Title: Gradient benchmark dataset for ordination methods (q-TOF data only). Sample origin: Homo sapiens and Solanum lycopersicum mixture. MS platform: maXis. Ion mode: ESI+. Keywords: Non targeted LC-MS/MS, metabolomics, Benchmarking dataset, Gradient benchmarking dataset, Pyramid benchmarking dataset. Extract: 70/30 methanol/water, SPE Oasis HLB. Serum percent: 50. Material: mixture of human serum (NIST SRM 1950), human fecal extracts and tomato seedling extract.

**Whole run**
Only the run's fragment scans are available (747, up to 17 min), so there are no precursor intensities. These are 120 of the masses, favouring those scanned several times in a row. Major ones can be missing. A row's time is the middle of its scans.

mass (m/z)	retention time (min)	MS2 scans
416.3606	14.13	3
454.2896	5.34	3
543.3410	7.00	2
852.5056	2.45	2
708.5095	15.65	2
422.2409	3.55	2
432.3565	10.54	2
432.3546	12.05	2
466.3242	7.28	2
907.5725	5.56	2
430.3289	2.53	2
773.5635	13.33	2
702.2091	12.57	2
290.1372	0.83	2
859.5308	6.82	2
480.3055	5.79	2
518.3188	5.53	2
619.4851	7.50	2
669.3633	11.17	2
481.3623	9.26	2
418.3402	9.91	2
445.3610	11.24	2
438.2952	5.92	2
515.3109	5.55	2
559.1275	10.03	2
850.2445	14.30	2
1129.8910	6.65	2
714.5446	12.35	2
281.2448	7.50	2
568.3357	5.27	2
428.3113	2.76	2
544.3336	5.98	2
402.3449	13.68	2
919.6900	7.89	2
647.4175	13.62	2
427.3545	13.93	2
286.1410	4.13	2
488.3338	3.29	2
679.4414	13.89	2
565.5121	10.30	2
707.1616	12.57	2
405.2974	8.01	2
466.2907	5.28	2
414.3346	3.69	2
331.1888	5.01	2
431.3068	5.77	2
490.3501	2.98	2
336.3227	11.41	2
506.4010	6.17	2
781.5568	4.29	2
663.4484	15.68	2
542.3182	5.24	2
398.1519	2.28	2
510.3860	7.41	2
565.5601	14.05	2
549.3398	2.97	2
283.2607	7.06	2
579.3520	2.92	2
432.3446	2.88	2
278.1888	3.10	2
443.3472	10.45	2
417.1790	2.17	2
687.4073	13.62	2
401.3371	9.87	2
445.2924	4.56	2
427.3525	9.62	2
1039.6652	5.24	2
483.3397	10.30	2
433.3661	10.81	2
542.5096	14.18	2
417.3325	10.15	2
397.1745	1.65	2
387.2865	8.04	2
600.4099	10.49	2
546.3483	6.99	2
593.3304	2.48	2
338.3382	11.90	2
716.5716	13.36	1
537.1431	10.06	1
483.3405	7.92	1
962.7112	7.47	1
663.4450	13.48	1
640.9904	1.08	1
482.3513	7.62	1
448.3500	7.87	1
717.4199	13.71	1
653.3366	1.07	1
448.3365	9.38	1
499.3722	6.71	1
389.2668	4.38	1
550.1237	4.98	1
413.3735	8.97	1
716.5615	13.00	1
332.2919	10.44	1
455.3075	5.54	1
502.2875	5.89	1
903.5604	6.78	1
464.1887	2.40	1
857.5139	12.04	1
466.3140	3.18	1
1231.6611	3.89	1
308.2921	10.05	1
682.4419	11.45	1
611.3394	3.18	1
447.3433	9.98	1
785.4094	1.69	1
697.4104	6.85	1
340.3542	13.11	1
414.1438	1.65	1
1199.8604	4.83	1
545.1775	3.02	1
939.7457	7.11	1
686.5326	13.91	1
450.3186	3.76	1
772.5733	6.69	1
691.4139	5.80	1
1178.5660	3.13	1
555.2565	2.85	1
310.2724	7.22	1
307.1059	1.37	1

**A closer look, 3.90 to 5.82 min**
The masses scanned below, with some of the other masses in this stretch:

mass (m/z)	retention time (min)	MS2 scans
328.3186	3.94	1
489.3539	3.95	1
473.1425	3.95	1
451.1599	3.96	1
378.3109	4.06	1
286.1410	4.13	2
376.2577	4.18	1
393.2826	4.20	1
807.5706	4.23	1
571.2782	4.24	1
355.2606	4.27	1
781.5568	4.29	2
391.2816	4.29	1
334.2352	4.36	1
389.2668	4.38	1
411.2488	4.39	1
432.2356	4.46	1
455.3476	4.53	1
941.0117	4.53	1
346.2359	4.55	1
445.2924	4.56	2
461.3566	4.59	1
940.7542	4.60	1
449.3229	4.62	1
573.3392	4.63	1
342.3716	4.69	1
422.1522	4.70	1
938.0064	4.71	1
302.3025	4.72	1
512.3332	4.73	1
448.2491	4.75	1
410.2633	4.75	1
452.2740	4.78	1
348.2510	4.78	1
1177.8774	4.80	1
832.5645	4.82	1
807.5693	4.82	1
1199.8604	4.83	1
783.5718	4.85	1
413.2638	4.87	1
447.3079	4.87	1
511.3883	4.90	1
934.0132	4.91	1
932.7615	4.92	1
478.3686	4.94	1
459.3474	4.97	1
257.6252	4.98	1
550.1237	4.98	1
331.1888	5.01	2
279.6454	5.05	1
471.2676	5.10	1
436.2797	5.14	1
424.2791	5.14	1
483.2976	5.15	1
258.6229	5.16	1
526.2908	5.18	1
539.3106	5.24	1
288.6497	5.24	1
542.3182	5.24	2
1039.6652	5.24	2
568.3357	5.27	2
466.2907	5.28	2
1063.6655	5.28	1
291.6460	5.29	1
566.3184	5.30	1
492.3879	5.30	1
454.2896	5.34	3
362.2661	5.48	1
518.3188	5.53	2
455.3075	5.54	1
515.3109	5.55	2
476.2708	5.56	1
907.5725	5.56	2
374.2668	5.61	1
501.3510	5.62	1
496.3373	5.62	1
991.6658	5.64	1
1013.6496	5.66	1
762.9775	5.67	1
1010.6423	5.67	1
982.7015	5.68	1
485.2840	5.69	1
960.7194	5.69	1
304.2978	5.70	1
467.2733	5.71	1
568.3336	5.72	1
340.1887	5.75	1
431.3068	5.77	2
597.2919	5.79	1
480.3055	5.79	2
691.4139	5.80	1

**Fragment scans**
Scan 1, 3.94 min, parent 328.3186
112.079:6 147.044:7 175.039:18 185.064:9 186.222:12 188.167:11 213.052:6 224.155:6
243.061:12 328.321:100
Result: Composition C20H42NO2+; not identified further.

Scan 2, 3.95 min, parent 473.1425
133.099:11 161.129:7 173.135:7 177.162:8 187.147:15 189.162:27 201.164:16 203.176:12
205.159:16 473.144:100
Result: Composition C22H27ClN2NaO6+; not identified further. Another ion of the same compound would help confirm this.

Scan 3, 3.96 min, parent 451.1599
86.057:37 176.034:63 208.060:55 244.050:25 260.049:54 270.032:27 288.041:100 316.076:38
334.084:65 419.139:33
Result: [M+H]+ of C22H27ClN2O6; a weak lead is N-acetylamlodipine, CCOC(=O)C1=C(COCCNC(C)=O)NC(C)=C(C(=O)OC)C1c1ccccc1Cl or something close to it. Estimated probability 0.51.
Annotated peaks: 208.060 = C10H10NO4+ | 288.041 = C15H11ClNO3+ (C7H17NO3 lost) | 316.076 = C20H13ClN2+• | 334.084 = C17H17ClNO4+ (C5H11NO2 lost)
Candidates for C22H27ClN2O6 [M+H]+, with the chance of each: N-acetylamlodipine, CCOC(=O)C1=C(COCCNC(C)=O)NC(C)=C(C(=O)OC)C1c1ccccc1Cl 0.44 | other 0.56

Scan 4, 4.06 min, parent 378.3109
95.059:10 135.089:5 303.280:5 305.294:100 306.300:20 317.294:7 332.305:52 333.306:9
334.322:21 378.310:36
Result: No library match. Tentative formulas, best first: C20H45NO3P+ 0.19. Neutral losses: CO2 to 334.322.

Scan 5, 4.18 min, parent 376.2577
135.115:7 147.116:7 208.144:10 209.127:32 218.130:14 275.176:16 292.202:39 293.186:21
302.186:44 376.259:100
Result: [M+H]+ of C21H33N3O3; a weak lead is CC(C)(C)C(=O)Nc1cc(NC(=O)C(C)(C)C)cc(NC(=O)C(C)(C)C)c1 or something close to it. Estimated probability 0.52. Likely class: Benzene and substituted derivatives.
Annotated peaks: 147.116 = C11H15+ | 208.144 = C11H18N3O+ (C10H16O2 lost) | 209.127 = C11H17N2O2+ (C10H17NO lost) | 218.130 = C14H18O2+• | 292.202 = C16H26N3O2+ (C5H8O lost) | 293.186 = C19H23N3+• | 302.186 = C17H24N3O2+ (C4H10O lost) | 376.259 = C21H34N3O3+ precursor
Candidates for C21H33N3O3 [M+H]+, with the chance of each: CC(C)(C)C(=O)Nc1cc(NC(=O)C(C)(C)C)cc(NC(=O)C(C)(C)C)c1 0.39 | other 0.61

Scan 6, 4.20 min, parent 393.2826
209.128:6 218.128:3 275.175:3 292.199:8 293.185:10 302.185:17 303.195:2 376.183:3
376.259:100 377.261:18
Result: [M+NH4]+ of C21H33N3O3; a weak lead is CC(C)(C)C(=O)Nc1cc(NC(=O)C(C)(C)C)cc(NC(=O)C(C)(C)C)c1 or something close to it. Estimated probability 0.52.
Annotated peaks: 209.128 = C11H17N2O2+ (C10H20N2O lost) | 292.199 = C16H26N3O2+ (C5H11NO lost) | 293.185 = C16H25N2O3+ (C5H12N2 lost) | 376.259 = C21H34N3O3+ (NH3 lost)
Candidates for C21H33N3O3 [M+NH4]+, with the chance of each: CC(C)(C)C(=O)Nc1cc(NC(=O)C(C)(C)C)cc(NC(=O)C(C)(C)C)c1 0.39 | N-[3,5-bis(2-methylbutanoylamino)phenyl]-2-methylbutanamide, CCC(C)C(=O)Nc1cc(NC(=O)C(C)CC)cc(NC(=O)C(C)CC)c1 0.05 | other 0.56

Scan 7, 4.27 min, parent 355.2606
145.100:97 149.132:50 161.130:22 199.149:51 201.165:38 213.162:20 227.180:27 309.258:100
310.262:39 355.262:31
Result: Composition C24H35O2+; not identified further. Possibly formed in the source.

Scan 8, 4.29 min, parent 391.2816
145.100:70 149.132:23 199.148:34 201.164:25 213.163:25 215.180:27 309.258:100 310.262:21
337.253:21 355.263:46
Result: [M+H]+, C24H38O4, CC(CCC(=O)O)C1CCC2C3CCC4CC(O)CCC4(C)C3CC(=O)C12C, 12-Ketolithocholic acid [level 2].
Annotated peaks: 145.100 = C11H13+ | 149.132 = C11H17+ | 199.148 = C15H19+ (C9H20O4 lost) | 201.164 = C15H21+ (C9H18O4 lost) | 213.163 = C16H21+ (C8H18O4 lost) | 309.258 = C23H33+ | 337.253 = C24H33O+ (3 H2O lost) | 355.263 = C24H35O2+ (2 H2O lost)

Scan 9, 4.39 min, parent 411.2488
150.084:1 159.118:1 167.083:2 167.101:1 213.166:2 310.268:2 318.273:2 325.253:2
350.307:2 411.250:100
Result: Composition C24H36NaO4+; not identified further. Another ion of the same compound would help confirm this.

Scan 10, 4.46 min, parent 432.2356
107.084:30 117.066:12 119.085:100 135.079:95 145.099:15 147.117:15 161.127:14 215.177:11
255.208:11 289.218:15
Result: Tentative composition C24H34NO6+. Estimated probability 0.90.
Annotated peaks: 119.085 = C9H11+ | 135.079 = C9H11O+ | 147.117 = C11H15+

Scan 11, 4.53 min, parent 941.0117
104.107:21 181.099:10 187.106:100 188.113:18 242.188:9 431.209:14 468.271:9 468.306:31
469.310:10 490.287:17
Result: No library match. Formula: undetermined. By mass alone: 104.107 C5H14NO+. Possible markers: 104.107 (choline).

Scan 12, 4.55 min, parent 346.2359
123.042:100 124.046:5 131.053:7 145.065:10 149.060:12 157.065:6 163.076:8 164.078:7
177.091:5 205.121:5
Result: Tentative composition C21H32NO3+. This scan alone may not settle the call. Some main peaks are unassigned, so the spectrum may be mixed.

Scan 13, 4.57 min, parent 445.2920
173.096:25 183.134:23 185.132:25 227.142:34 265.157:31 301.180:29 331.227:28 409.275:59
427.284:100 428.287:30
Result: Composition C27H41O5+; not identified further. This scan alone may not settle the call.

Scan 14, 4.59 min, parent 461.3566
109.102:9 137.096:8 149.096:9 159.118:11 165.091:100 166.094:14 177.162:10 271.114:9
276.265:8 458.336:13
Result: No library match. Formula: undetermined. By mass alone: 165.091 C10H13O2+, 149.096 C10H13O+, 137.096 C9H13O+.

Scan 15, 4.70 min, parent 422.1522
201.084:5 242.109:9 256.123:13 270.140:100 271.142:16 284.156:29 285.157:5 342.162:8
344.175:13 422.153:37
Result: [M+H]+ of C20H24FN3O4S; a weak lead is CC(C)c1nc(N(C)S(C)(=O)=O)nc(-c2ccc(F)cc2)c1C=CC1OCCO1 or something close to it. Estimated probability 0.52.
Annotated peaks: 256.123 = C15H15FN3+ (C5H10O4S lost) | 344.175 = C19H23FN3O2+ (CH2O2S lost) | 422.153 = C20H25FN3O4S+ precursor

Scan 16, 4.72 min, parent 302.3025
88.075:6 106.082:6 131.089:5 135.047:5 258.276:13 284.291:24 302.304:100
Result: Tentative composition C18H40NO2+. This scan alone may not settle the call.

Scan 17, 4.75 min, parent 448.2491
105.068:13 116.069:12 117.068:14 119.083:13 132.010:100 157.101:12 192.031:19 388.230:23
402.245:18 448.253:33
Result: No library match. Formula: undetermined. Neutral losses: CH2O2 to 402.245, C2H4O2 to 388.230. By mass alone: 157.101 C12H13+, 116.069 C5H10NO2+.

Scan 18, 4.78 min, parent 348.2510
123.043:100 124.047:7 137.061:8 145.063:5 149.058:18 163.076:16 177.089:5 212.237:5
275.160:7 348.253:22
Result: Tentative composition C21H34NO3+. This scan alone may not settle the call. Estimated probability 0.75.
Annotated peaks: 123.043 = C7H7O2+ | 212.237 = C14H30N+ (C7H4O3 lost) | 348.253 = C21H34NO3+ precursor

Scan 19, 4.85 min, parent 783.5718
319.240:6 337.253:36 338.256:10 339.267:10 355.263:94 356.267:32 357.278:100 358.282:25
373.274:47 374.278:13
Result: [M+H]+ of C48H78O8; a weak lead is CC(CCC(=O)O)C1CCC2C3C(O)CC4CC(OC(=O)CCC(C)C5CCC6C7C(O)CC8CC(O)CCC8(C)C7CC(O)C56C)CCC4(C)C3CCC12C or something close to it. Estimated probability 0.52.
Annotated peaks: 319.240 = C24H31+ | 339.267 = C24H35O+ | 355.263 = C24H35O2+ | 357.278 = C24H37O2+ | 373.274 = C24H37O3+
Candidates for C48H78O8 [M+H]+, with the chance of each: CC(CCC(=O)O)C1CCC2C3C(O)CC4CC(OC(=O)CCC(C)C5CCC6C7C(O)CC8CC(O)CCC8(C)C7CC(O)C56C)CCC4(C)C3CCC12C 0.21 | CC(CCC(=O)OC1CCC2(C)C(C1)CC(O)C1C2CC(O)C2(C)C(C(C)CCC(=O)O)CCC12)C1CCC2C3CCC4CC(O)CCC4(C)C3CC(O)C12C 0.10 | CC(CCC(=O)OC1CCC2(C)C(C1)CC(O)C1C2CC(O)C2(C)C(C(C)CCC(=O)O)CCC12)C1CCC2C3C(O)CC4CC(O)CCC4(C)C3CCC12C 0.07 | other 0.62

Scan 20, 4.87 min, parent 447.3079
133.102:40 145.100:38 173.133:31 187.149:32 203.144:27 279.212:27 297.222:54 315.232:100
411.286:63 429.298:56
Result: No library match. Formula: undetermined. Neutral losses: H2O to 429.298. By mass alone: 145.100 C11H13+.

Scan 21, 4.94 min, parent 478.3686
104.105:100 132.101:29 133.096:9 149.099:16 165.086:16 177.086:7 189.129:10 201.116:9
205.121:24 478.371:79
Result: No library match. Formula: undetermined. By mass alone: 133.096 C5H13N2O2+.

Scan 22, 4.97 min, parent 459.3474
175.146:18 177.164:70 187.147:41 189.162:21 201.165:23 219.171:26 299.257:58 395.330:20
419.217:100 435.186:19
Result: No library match. Formula: undetermined.

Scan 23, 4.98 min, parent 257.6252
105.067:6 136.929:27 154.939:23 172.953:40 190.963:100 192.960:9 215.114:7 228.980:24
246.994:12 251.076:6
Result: Likely inorganic or metal-containing ion. Estimated probability 0.80.

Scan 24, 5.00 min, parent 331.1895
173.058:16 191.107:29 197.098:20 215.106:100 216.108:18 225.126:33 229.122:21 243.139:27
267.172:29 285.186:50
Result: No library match. Formula: undetermined. Neutral losses: CH2O2 to 285.186.

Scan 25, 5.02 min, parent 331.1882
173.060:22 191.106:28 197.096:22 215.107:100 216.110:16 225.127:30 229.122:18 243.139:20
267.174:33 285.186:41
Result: [M+H]+ of C20H26O4; a weak lead is CC(C)c1cc(O)c2c(c1O)C1CC3C(C)(C)CCCC23C(=O)O1 or something close to it. Estimated probability 0.51.
Annotated peaks: 173.060 = C11H9O2+ (C9H18O2 lost) | 191.106 = C12H15O2+ (C8H12O2 lost) | 197.096 = C14H13O+ (C6H14O3 lost) | 215.107 = C14H15O2+ (C6H12O2 lost) | 225.127 = C16H17O+ (C4H10O3 lost) | 229.122 = C15H17O2+ (C5H10O2 lost) | 267.174 = C19H23O+ (CH2O2 + H2O lost)

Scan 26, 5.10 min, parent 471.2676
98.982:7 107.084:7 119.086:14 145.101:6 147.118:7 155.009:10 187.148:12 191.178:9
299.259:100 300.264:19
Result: Tentative composition C21H44O9P+.

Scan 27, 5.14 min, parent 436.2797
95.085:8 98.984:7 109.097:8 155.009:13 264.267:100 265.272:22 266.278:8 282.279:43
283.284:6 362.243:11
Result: Tentative composition C21H43NO6P+. Estimated probability 0.67.
Annotated peaks: 95.085 = C7H11+ | 98.984 = H4O4P+ | 155.009 = C3H8O5P+ | 264.267 = C18H34N+ (C3H9O6P lost) | 282.279 = C18H36NO+ (C3H7O5P lost) | 362.243 = C18H37NO4P+ (C3H6O2 lost)

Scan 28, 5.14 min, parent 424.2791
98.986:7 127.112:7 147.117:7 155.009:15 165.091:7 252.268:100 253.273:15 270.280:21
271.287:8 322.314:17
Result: Probably LPE O-15:1, C20H42NO6P, as [M+H]+. Estimated probability 0.83.
Annotated peaks: 147.117 = C11H15+ | 155.009 = C3H8O5P+ | 165.091 = C10H13O2+ | 252.268 = C17H34N+ (C3H9O6P lost)

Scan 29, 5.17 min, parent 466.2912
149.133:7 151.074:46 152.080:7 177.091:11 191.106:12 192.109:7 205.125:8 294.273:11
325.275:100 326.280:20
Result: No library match. Formula: undetermined. Neutral losses: C2H8NO4P to 325.275. By mass alone: 152.080 C7H10N3O+.

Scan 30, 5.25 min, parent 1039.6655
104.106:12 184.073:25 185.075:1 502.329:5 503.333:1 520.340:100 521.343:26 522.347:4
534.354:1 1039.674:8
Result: Tentative composition C52H101N2O14P2+. This scan alone may not settle the call. Some main peaks are unassigned, so the spectrum may be mixed.

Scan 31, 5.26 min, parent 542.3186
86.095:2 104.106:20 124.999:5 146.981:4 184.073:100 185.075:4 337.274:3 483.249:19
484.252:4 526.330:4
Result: Tentative composition C26H50NNaO7P+. Estimated probability 0.87. Likely class: Glycerophospholipids.
Annotated peaks: 104.106 = C5H14NO+ | 146.981 = C2H5NaO4P+

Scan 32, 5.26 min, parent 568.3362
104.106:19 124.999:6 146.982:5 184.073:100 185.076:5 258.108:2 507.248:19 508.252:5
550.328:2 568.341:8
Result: Tentatively the lipid LPC 22:6 (C30H50NO7P, [M+H]+). Estimated probability 0.60.
Annotated peaks: 104.106 = C5H14NO+ | 124.999 = C2H6O4P+ | 184.073 = C5H15NO4P+ | 568.341 = C30H51NO7P+ precursor

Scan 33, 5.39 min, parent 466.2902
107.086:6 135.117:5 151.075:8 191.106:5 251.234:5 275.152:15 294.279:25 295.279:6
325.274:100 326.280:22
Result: LPE 17:1, C22H44NO7P, [M+H]+; lysophosphatidylethanolamine by its class-specific fragments.
Annotated peaks: 135.117 = C10H15+ | 151.075 = C9H11O2+ | 191.106 = C12H15O2+ | 325.274 = C20H37O3+ (C2H8NO4P lost)

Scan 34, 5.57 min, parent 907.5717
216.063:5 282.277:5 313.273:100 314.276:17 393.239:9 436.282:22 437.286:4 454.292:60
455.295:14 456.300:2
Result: Composition C42H89N2O14P2+; not identified further. Estimated probability 1.00. Likely class: Glycerophospholipids.
Annotated peaks: 216.063 = C5H15NO6P+ | 282.277 = C18H36NO+ | 313.273 = C19H37O3+

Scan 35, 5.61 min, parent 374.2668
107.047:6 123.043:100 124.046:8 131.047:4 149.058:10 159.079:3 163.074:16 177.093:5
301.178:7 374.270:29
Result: Composition C23H36NO3+; not identified further. Estimated probability 1.00.
Annotated peaks: 123.043 = C7H7O2+ | 149.058 = C9H9O2+ | 163.074 = C10H11O2+ | 301.178 = C19H25O3+ (C4H11N lost) | 374.270 = C23H36NO3+ precursor

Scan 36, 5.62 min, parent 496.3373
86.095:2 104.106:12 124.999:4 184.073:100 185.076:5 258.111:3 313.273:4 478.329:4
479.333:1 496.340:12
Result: LPC 16:0, C24H50NO7P, [M+H]+; lysophosphatidylcholine by its class-specific fragments. Branching and the place of the chain on the backbone are not determined.
Annotated peaks: 104.106 = C5H14NO+ | 124.999 = C2H6O4P+ | 184.073 = C5H15NO4P+ | 313.273 = C19H37O3+ (C5H14NO4P lost) | 496.340 = C24H51NO7P+ precursor

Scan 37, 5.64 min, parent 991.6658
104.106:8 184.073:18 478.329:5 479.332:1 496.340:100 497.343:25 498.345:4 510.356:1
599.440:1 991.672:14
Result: Appears at about the same time as scan 36, and together they fit one molecule, C24H50NO7P, as [M+H]+ there and [2M+H]+ here. So this ion is probably C48H101N2O14P2+.
Annotated peaks: 104.106 = C5H14NO+ | 184.073 = C5H15NO4P+ | 991.672 = C48H101N2O14P2+ precursor

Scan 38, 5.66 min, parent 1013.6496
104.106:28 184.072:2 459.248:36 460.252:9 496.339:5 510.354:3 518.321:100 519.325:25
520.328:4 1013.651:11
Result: Comes out with scan 36, and together they fit one molecule, C24H50NO7P, as [M+H]+ there and [2M+Na]+ here. So this ion is probably C48H100N2NaO14P2+.
Annotated peaks: 104.106 = C5H14NO+

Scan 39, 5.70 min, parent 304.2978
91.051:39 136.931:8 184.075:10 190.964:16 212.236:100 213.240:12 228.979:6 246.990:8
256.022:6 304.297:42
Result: Tentative composition C21H38N+. This scan alone may not settle the call. Estimated probability 0.78.
Annotated peaks: 212.236 = C14H30N+ (C7H8 lost) | 304.297 = C21H38N+ precursor

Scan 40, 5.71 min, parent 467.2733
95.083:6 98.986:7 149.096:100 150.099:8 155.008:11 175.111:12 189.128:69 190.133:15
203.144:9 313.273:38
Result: Likely formula C27H40O5 ([M+Na]+, ion C27H40NaO5+). Another ion of the same compound would help confirm this. Estimated probability 0.81.
Annotated peaks: 149.096 = C10H13O+ | 175.111 = C12H15O+ | 313.273 = C19H37O3+ (C8H3NaO2 lost)

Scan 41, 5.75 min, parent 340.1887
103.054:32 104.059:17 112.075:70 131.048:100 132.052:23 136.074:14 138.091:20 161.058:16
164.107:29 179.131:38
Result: Composition C21H26NO3+; not identified further. This scan alone may not settle the call.

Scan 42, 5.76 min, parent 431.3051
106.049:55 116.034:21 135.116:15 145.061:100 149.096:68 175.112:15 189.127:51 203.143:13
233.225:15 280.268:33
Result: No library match. Formula: undetermined. By mass alone: 149.096 C10H13O+, 135.116 C10H15+, 116.034 C4H6NO3+, 106.049 C3H8NO3+.

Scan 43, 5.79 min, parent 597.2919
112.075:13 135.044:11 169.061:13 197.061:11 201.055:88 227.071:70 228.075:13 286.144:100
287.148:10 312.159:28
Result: Composition C36H41N2O6+; not identified further. Estimated probability 0.98.
Annotated peaks: 112.075 = C6H10NO+ | 135.044 = C8H7O2+ | 201.055 = C12H9O3+ | 227.071 = C17H9N+• | 286.144 = C20H18N2+• | 312.159 = C19H22NO3+

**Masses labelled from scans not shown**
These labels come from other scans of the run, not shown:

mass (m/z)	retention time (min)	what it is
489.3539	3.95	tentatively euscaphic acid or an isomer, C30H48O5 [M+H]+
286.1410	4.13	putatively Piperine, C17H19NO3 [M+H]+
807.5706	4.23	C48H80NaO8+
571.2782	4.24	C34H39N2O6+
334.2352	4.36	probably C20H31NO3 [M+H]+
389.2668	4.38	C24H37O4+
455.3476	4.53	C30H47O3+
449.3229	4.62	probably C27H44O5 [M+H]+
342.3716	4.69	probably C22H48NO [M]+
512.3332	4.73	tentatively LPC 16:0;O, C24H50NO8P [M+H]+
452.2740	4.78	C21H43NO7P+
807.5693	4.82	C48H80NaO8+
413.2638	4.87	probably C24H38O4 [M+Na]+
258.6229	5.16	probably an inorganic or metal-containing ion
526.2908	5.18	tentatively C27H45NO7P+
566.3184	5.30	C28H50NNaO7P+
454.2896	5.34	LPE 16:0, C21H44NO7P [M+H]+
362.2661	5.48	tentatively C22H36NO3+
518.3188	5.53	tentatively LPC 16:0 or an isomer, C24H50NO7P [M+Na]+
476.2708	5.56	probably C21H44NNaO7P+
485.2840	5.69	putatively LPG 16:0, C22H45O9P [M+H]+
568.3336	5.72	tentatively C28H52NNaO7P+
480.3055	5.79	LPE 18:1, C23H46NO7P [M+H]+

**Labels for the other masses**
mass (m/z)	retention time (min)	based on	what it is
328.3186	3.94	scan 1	probably C20H42NO2+
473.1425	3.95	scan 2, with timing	probably [M+Na]+ of the molecule that gives 451.1599 (tentatively N-acetylamlodipine or an isomer)
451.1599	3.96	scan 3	tentatively N-acetylamlodipine or an isomer, C22H27ClN2O6 [M+H]+
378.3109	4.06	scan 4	not assigned
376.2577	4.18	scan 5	tentatively CC(C)(C)C(=O)Nc1cc(NC(=O)C(C)(C)C)cc(NC(=O)C(C)(C)C)c1 or an isomer, C21H33N3O3 [M+H]+, usually a lab contaminant
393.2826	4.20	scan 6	tentatively CC(C)(C)C(=O)Nc1cc(NC(=O)C(C)(C)C)cc(NC(=O)C(C)(C)C)c1 or an isomer, C21H33N3O3 [M+NH4]+, usually a lab contaminant
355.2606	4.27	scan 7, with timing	probably [M+H-2H2O]+ of the molecule that gives 391.2816 (putatively 12-Ketolithocholic acid)
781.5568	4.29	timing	probably [2M+H]+ of the molecule that gives 391.2816 (putatively 12-Ketolithocholic acid)
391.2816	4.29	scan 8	putatively 12-Ketolithocholic acid, C24H38O4 [M+H]+
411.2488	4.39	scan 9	probably C24H36NaO4+
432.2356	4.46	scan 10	tentatively C24H34NO6+
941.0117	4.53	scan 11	not assigned
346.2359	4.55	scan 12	tentatively C21H32NO3+ (the spectrum may be mixed)
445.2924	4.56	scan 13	probably C27H41O5+
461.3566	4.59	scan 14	not assigned
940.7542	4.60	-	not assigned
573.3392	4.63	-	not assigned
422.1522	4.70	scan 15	tentatively CC(C)c1nc(N(C)S(C)(=O)=O)nc(-c2ccc(F)cc2)c1C=CC1OCCO1 or an isomer, C20H24FN3O4S [M+H]+
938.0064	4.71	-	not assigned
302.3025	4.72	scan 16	tentatively C18H40NO2+
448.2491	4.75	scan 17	not assigned
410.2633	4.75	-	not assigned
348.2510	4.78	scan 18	tentatively C21H34NO3+
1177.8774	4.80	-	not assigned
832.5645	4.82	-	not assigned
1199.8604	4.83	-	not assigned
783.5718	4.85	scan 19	tentatively CC(CCC(=O)O)C1CCC2C3C(O)CC4CC(OC(=O)CCC(C)C5CCC6C7C(O)CC8CC(O)CCC8(C)C7CC(O)C56C)CCC4(C)C3CCC12C or an isomer, C48H78O8 [M+H]+
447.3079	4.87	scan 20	not assigned
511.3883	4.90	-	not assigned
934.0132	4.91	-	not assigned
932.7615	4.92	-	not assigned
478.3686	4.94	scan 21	not assigned
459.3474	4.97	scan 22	not assigned
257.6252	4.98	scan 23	probably an inorganic or metal-containing ion
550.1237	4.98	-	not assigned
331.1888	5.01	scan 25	tentatively CC(C)c1cc(O)c2c(c1O)C1CC3C(C)(C)CCCC23C(=O)O1 or an isomer, C20H26O4 [M+H]+
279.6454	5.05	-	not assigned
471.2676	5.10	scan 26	tentatively C21H44O9P+
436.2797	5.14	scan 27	tentatively C21H43NO6P+
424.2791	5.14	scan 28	likely LPE O-15:1, C20H42NO6P [M+H]+
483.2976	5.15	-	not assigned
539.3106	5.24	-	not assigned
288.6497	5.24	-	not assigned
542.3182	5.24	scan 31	tentatively C26H50NNaO7P+
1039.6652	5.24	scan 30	tentatively C52H101N2O14P2+ (the spectrum may be mixed)
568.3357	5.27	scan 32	tentatively LPC 22:6, C30H50NO7P [M+H]+
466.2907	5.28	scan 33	LPE 17:1, C22H44NO7P [M+H]+
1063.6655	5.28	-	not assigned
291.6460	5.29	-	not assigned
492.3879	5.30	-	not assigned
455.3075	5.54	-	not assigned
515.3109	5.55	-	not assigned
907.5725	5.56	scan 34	C42H89N2O14P2+
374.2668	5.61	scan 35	C23H36NO3+
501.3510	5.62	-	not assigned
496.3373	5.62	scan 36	LPC 16:0, C24H50NO7P [M+H]+
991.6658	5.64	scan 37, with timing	probably [2M+H]+ of the molecule that gives 496.3373 (LPC 16:0)
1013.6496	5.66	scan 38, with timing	probably [2M+Na]+ of the molecule that gives 496.3373 (LPC 16:0)
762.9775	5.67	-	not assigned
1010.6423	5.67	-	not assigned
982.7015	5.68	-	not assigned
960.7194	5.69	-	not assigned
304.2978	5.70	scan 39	tentatively C21H38N+
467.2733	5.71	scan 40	probably C27H40O5 [M+Na]+
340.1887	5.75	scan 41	probably C21H26NO3+
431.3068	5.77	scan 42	not assigned
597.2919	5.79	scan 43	C36H41N2O6+
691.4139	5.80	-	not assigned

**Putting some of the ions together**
- At 3.96 min, 2 masses probably come from one molecule, tentatively N-acetylamlodipine or an isomer (C22H27ClN2O6): 451.1599 [M+H]+ and 473.1425 [M+Na]+.
- At 4.29 min, 3 masses probably come from one molecule, putatively 12-Ketolithocholic acid (C24H38O4): 391.2816 [M+H]+, 355.2606 [M+H-2H2O]+ and 781.5568 [2M+H]+.
- At 5.62 min, 3 masses probably come from one molecule, LPC 16:0 (C24H50NO7P): 496.3373 [M+H]+, 991.6658 [2M+H]+ and 1013.6496 [2M+Na]+.